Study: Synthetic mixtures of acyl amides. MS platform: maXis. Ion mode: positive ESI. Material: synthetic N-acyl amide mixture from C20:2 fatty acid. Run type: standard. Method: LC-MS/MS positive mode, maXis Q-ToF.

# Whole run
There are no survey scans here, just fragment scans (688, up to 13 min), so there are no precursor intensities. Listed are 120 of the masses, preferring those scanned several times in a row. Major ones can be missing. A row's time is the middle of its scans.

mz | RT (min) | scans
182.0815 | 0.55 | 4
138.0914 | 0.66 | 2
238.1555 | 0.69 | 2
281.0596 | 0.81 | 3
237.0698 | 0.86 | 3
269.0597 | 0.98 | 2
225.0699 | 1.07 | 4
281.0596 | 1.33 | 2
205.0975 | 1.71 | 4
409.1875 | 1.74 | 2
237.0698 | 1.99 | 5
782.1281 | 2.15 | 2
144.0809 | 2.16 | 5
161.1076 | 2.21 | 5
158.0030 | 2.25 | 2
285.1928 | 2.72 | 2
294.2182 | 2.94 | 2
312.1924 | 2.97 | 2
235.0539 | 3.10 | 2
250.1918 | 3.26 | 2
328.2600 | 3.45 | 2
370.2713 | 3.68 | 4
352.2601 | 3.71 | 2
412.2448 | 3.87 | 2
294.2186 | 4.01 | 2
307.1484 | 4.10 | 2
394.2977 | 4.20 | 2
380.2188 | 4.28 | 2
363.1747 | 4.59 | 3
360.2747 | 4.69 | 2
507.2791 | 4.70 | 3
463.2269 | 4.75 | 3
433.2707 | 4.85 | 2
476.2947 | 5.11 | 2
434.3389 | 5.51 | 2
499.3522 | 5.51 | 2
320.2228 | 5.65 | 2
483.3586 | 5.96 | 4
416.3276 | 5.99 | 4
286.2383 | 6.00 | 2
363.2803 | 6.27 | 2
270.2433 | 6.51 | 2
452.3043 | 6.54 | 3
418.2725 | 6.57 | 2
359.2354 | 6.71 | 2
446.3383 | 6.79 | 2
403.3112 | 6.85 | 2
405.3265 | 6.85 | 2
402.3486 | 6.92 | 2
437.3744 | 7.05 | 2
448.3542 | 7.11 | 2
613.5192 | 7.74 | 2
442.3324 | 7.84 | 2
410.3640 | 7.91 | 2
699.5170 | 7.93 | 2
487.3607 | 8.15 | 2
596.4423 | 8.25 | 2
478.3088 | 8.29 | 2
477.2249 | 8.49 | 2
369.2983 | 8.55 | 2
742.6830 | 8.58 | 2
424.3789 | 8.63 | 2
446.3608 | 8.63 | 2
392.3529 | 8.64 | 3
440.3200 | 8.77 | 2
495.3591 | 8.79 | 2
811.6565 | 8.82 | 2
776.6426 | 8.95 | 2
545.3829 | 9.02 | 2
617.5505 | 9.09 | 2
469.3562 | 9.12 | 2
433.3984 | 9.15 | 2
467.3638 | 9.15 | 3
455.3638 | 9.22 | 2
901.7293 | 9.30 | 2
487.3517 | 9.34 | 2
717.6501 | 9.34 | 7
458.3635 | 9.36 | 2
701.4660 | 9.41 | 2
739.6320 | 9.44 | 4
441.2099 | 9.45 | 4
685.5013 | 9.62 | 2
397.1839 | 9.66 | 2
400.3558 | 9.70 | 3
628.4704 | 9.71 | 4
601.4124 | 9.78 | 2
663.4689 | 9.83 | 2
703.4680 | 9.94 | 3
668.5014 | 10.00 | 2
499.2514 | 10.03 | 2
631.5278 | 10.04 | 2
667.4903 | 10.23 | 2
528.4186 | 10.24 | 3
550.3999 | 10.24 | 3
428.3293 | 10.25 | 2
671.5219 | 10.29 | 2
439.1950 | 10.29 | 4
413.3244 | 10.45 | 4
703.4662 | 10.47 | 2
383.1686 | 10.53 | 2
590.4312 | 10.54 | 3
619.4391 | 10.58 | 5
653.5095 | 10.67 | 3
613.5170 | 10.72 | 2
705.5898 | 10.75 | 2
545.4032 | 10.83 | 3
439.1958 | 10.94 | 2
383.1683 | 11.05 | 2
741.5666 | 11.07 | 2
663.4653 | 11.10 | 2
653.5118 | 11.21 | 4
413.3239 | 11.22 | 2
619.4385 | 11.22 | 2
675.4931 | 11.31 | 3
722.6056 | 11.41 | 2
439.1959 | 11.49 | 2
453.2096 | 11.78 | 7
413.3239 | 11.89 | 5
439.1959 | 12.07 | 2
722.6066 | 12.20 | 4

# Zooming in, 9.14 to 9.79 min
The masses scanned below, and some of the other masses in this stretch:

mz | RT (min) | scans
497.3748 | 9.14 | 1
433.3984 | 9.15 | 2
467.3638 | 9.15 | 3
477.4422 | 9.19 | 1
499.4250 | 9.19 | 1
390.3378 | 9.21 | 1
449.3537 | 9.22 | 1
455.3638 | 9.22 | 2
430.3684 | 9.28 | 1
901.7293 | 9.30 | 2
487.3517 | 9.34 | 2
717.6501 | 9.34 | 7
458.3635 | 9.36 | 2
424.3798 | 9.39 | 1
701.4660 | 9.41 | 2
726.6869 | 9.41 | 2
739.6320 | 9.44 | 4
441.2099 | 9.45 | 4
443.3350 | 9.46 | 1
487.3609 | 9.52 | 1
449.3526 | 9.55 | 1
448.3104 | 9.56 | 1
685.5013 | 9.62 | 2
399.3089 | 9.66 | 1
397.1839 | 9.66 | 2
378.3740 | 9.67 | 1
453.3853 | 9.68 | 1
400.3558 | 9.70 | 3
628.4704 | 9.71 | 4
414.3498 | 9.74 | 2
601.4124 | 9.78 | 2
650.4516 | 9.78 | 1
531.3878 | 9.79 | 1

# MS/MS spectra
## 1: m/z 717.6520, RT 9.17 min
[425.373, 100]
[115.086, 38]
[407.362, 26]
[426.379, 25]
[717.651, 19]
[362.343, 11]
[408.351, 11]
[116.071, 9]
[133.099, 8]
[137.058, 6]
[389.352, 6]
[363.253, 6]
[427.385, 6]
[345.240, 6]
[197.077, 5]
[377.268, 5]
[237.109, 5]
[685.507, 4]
Formula candidates: C45H85N2O4+, score 0.85. The first would be C45H84N2O4 as [M+H]+. Assuming C45H85N2O4+: fragments: 425.373 C25H49N2O3+, 389.352 C25H45N2O+, 377.268 C23H37O4+, 363.253 C22H35O4+, 362.343 C24H44NO+, 116.071 C5H10NO2+, 115.086 C5H11N2O+. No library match.

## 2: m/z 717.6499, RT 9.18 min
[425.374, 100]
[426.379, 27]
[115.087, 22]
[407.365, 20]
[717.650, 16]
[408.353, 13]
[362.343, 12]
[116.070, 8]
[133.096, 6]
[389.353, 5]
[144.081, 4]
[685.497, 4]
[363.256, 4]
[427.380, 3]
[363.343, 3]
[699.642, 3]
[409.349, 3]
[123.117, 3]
Formula candidates: C45H85N2O4+, score 0.58. The first would be C45H84N2O4 as [M+H]+. Assuming C45H85N2O4+: fragments: 425.374 C25H49N2O3+, 389.353 C25H45N2O+, 362.343 C24H44NO+, 133.096 C5H13N2O2+, 116.070 C5H10NO2+, 115.087 C5H11N2O+. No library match.

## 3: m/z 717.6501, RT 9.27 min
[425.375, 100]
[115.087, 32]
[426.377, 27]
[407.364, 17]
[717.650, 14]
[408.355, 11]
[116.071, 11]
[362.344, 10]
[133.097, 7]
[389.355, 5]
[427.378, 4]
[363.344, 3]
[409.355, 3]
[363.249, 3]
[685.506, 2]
Formula candidates: C45H85N2O4+, score 0.72. The first would be C45H84N2O4 as [M+H]+. Assuming C45H85N2O4+: fragment formulas: 425.375 C25H49N2O3+, 407.364 C25H47N2O2+, 133.097 C5H13N2O2+, 116.071 C5H10NO2+, 115.087 C5H11N2O+. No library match.

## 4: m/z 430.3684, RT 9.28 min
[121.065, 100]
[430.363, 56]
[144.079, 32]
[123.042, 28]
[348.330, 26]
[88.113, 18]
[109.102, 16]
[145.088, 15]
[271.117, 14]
Tentative composition C28H48NO2+.
Assigned peaks:
- 88.113 C5H14N+
- 109.102 C8H13+
- 121.065 C8H9O+
- 430.363 C28H48NO2+ (precursor)

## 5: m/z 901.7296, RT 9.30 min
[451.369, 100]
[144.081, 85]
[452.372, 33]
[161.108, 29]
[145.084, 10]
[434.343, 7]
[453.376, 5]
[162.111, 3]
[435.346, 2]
The ion at 451.369 would be the monomer if this is a proton-bound dimer. Small ions: 161.108 C10H13N2+. No formula scored well. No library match.

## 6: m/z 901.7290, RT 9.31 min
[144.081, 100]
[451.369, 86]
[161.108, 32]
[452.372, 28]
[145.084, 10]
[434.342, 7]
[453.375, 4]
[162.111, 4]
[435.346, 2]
The ion at 451.369 would be the monomer if this is a proton-bound dimer. Small ions: 161.108 C10H13N2+. No formula scored well. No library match.

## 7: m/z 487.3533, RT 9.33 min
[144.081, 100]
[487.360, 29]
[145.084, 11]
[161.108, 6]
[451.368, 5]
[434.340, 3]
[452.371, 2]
Small ions: 161.108 C10H13N2+. Formula candidates: C29H47N2O4+, score 0.24. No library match.

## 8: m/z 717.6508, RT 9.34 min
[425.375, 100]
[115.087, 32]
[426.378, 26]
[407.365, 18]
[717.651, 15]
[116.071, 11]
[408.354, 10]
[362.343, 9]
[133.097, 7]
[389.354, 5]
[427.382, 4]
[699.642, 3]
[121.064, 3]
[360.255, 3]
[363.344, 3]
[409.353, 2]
Formula only (level 4): C45H84N2O4, [M+H]+.
Assigned peaks:
- 115.087 C5H11N2O+
- 116.071 C5H10NO2+
- 133.097 C5H13N2O2+
- 362.343 C24H44NO+
- 389.354 C25H45N2O+
- 407.365 C25H47N2O2+
- 425.375 C25H49N2O3+
- 717.651 C45H85N2O4+ (precursor)

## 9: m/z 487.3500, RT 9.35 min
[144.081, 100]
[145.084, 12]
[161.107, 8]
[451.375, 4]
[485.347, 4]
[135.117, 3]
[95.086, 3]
Small ions: 161.107 C10H13N2+. No formula scored well. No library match.

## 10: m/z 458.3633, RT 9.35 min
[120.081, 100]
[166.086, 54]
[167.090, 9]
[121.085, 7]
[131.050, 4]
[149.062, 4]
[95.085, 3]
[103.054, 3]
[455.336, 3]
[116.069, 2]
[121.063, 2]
A weak lead: FA 20:1 amide of phenylalanine, C29H47NO3, [M+H]+.
Assigned peaks:
- 120.081 C8H10N+
- 131.050 C9H7O+
- 166.086 C9H12NO2+

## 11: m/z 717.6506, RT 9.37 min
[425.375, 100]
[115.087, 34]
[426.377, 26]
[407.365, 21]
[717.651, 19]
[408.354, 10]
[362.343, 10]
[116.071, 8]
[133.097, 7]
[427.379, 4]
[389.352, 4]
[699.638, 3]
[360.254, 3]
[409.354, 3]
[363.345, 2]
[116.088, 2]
Formula candidates: C45H85N2O4+, score 0.88. The first would be C45H84N2O4 as [M+H]+. Assuming C45H85N2O4+: fragments: 425.375 C25H49N2O3+, 407.365 C25H47N2O2+, 362.343 C24H44NO+, 133.097 C5H13N2O2+, 116.071 C5H10NO2+, 115.087 C5H11N2O+. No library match.

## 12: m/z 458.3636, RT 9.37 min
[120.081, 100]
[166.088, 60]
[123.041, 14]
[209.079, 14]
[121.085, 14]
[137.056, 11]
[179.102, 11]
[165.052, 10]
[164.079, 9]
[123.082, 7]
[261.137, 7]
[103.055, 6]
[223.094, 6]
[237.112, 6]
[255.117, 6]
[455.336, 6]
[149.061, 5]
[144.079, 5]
Likely the lipid FA 20:1 amide of phenylalanine (C29H47NO3, [M+H]+).

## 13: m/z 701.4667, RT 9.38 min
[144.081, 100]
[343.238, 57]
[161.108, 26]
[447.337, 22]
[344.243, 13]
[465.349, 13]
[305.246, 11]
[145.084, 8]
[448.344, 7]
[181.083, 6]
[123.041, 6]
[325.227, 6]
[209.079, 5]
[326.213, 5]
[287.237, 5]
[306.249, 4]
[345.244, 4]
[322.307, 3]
Small ions: 161.108 C10H13N2+. No formula scored well. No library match.

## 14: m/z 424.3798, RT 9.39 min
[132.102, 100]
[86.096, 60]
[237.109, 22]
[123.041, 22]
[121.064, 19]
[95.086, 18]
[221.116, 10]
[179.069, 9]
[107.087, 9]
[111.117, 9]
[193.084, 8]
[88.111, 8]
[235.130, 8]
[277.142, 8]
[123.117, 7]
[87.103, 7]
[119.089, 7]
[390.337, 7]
Ion C26H50NO3+, likely [M+H]+ of C26H49NO3; structure open. Likely class: Carboxylic acids and derivatives.
Assigned peaks:
- 86.096 C5H12N+
- 95.086 C7H11+
- 111.117 C8H15+
- 123.117 C9H15+
- 132.102 C6H14NO2+
- 390.337 C25H44NO2+

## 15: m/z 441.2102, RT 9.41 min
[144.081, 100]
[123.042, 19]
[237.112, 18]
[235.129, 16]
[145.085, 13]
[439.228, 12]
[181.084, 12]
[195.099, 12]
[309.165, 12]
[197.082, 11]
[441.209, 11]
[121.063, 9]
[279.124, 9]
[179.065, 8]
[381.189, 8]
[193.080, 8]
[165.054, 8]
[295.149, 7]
No formula scored well. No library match.

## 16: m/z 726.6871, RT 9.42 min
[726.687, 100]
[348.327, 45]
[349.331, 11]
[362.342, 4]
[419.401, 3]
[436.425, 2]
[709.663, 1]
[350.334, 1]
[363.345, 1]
Formula candidates: C47H88N3O2+, score 0.68. The first would be C47H87N3O2 as [M+H]+. Assuming C47H88N3O2+: assigned ions: 436.425 C27H54N3O+, 419.401 C27H51N2O+, 362.342 C24H44NO+, 348.327 C23H42NO+. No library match.

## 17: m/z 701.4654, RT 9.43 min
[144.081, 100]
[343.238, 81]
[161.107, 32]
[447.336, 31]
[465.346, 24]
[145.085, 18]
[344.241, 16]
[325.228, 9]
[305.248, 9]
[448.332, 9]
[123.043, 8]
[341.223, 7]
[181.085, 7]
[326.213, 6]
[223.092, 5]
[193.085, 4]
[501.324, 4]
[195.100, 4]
Small ions: 161.107 C10H13N2+. No formula scored well. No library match.

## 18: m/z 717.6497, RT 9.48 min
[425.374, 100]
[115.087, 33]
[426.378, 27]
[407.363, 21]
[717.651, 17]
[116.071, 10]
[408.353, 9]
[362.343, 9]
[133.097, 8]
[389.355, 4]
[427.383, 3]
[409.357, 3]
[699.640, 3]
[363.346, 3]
Formula candidates: C45H85N2O4+, score 0.54. The first would be C45H84N2O4 as [M+H]+. Assuming C45H85N2O4+: peaks explained: 425.374 C25H49N2O3+, 407.363 C25H47N2O2+, 362.343 C24H44NO+, 133.097 C5H13N2O2+, 116.071 C5H10NO2+, 115.087 C5H11N2O+. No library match.

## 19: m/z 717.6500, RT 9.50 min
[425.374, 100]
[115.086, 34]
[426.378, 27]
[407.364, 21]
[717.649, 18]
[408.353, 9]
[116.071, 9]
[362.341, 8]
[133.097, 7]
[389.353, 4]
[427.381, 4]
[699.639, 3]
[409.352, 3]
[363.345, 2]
Formula candidates: C45H85N2O4+, score 0.70. The first would be C45H84N2O4 as [M+H]+. Assuming C45H85N2O4+: assigned ions: 425.374 C25H49N2O3+, 407.364 C25H47N2O2+, 389.353 C25H45N2O+, 362.341 C24H44NO+, 133.097 C5H13N2O2+, 116.071 C5H10NO2+, 115.086 C5H11N2O+. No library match.

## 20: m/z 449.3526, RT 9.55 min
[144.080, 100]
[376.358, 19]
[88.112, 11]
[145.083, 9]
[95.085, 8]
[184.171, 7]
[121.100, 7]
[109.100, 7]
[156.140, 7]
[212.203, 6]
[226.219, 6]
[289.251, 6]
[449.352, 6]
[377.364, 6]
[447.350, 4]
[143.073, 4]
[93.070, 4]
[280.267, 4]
Ion C30H45N2O+, likely [M+H]+ of C30H44N2O; structure open. Likely class: Indoles and derivatives.
Assigned peaks:
- 88.112 C5H14N+
- 93.070 C7H9+
- 449.352 C30H45N2O+ (precursor)

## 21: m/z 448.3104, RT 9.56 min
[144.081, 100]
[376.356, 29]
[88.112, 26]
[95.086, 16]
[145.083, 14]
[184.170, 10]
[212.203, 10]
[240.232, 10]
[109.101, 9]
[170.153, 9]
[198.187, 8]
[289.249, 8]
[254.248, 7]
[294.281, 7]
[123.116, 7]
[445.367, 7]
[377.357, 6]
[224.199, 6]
Small ions: 109.101 C8H13+, 95.086 C7H11+. No formula scored well. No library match.

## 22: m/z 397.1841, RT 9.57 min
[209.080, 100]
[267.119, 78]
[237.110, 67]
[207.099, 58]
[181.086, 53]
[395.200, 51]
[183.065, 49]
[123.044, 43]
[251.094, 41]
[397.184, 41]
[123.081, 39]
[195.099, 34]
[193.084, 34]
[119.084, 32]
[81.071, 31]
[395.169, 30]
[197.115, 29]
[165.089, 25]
Tentative composition C18H30NaO8+. The call may need more than this one scan.
Assigned peaks:
- 81.071 C6H9+
- 123.044 C7H7O2+
- 123.081 C8H11O+
- 165.089 C8H14NaO2+
- 181.086 C10H13O3+
- 183.065 C9H11O4+
- 193.084 C9H14NaO3+
- 195.099 C9H16NaO3+
- 197.115 C9H18NaO3+
- 207.099 C10H16NaO3+
- 237.110 C11H18NaO4+
- 397.184 C18H30NaO8+ (precursor)

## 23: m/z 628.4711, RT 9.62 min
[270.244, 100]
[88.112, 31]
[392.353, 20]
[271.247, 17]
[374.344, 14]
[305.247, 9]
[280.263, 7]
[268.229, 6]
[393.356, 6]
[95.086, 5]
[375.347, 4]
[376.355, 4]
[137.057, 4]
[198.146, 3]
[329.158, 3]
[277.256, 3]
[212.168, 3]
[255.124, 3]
Small ions: 95.086 C7H11+, 88.112 C5H14N+. No formula scored well. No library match.

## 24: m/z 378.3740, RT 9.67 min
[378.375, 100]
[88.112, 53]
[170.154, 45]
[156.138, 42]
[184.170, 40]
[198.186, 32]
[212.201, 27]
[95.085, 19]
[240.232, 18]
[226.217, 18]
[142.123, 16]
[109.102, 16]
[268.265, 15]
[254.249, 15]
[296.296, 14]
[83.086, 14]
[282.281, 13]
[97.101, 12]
Composition C25H48NO+; not identified further. Likely class: Fatty Acyls.
Assigned peaks:
- 83.086 C6H11+
- 88.112 C5H14N+
- 95.085 C7H11+
- 97.101 C7H13+
- 109.102 C8H13+
- 142.123 C8H16NO+
- 156.138 C9H18NO+
- 170.154 C10H20NO+
- 184.170 C11H22NO+
- 198.186 C12H24NO+
- 212.201 C13H26NO+
- 226.217 C14H28NO+
- 240.232 C15H30NO+
- 254.249 C16H32NO+
- 296.296 C19H38NO+
- 378.375 C25H48NO+ (precursor)

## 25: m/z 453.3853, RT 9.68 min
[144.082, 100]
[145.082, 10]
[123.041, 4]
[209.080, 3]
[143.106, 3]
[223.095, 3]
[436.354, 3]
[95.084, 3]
Tentative composition C30H49N2O+. This scan alone may not settle the call.

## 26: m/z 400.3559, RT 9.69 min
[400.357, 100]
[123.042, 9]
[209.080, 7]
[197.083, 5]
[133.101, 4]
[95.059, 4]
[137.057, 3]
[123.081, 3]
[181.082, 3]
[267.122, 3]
Composition C25H47NNaO+; not identified further. This ion alone may not settle the call.

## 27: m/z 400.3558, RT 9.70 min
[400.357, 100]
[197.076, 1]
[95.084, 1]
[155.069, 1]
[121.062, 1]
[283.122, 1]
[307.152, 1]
Composition C25H47NNaO+; not identified further. This ion alone may not settle the call.

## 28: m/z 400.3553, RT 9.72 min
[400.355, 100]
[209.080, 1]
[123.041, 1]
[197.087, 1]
Composition C25H47NNaO+; not identified further. This ion alone may not settle the call.

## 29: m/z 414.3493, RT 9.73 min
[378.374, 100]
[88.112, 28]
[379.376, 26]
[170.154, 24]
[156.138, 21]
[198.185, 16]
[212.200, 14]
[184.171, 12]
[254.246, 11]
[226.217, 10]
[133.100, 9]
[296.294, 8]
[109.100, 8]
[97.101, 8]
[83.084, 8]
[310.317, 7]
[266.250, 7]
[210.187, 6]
Small ions: 170.154 C10H20NO+, 88.112 C5H14N+. No formula scored well. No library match.

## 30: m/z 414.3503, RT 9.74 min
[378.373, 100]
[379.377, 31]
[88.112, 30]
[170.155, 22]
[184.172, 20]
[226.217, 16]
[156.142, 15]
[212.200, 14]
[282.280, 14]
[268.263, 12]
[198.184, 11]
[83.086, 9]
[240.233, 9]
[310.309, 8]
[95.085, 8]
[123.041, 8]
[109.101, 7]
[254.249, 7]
Losses from the precursor: HCl to 378.373. Small ions: 109.101 C8H13+, 88.112 C5H14N+, 83.086 C6H11+. No formula scored well. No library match.

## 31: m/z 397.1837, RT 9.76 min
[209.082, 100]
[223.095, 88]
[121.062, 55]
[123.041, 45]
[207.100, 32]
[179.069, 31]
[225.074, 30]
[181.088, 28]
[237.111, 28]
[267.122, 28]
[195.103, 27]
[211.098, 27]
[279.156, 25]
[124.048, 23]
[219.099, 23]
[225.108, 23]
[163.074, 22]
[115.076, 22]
Ion C18H30NaO8+, likely [M+Na]+ of C18H30O8; structure open. This scan alone may not settle the call.
Assigned peaks:
- 115.076 C6H11O2+
- 121.062 C6H10NaO+
- 179.069 C8H12NaO3+
- 207.100 C10H16NaO3+
- 209.082 C11H13O4+
- 219.099 C11H16NaO3+
- 223.095 C10H16NaO4+
- 225.074 C9H14NaO5+
- 237.111 C13H17O4+
- 267.122 C14H19O5+

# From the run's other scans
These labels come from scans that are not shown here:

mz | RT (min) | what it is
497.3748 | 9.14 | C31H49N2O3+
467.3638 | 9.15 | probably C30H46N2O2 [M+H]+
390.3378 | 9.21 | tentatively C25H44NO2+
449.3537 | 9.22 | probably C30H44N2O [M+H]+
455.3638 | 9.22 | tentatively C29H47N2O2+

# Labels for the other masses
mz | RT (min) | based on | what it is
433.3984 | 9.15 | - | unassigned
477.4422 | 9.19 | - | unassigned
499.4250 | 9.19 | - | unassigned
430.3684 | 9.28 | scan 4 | tentatively C28H48NO2+
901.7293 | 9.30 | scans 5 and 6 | unassigned
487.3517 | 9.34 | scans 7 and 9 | unassigned
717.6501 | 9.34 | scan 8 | probably C45H84N2O4 [M+H]+
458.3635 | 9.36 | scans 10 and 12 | likely FA 20:1 amide of phenylalanine, C29H47NO3 [M+H]+
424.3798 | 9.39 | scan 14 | probably C26H49NO3 [M+H]+
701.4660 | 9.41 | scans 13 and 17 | unassigned
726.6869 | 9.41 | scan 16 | unassigned
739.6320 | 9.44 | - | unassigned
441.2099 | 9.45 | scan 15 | unassigned
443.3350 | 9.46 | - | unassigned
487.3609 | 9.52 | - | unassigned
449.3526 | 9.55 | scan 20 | probably C30H44N2O [M+H]+
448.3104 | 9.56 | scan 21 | unassigned
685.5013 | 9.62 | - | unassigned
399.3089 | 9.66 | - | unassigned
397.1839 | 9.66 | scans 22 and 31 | probably C18H30O8 [M+Na]+
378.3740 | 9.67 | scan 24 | C25H48NO+
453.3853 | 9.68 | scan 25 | tentatively C30H49N2O+
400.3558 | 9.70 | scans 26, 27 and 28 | probably C25H47NNaO+
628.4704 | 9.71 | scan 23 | unassigned
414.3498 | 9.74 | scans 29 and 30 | unassigned
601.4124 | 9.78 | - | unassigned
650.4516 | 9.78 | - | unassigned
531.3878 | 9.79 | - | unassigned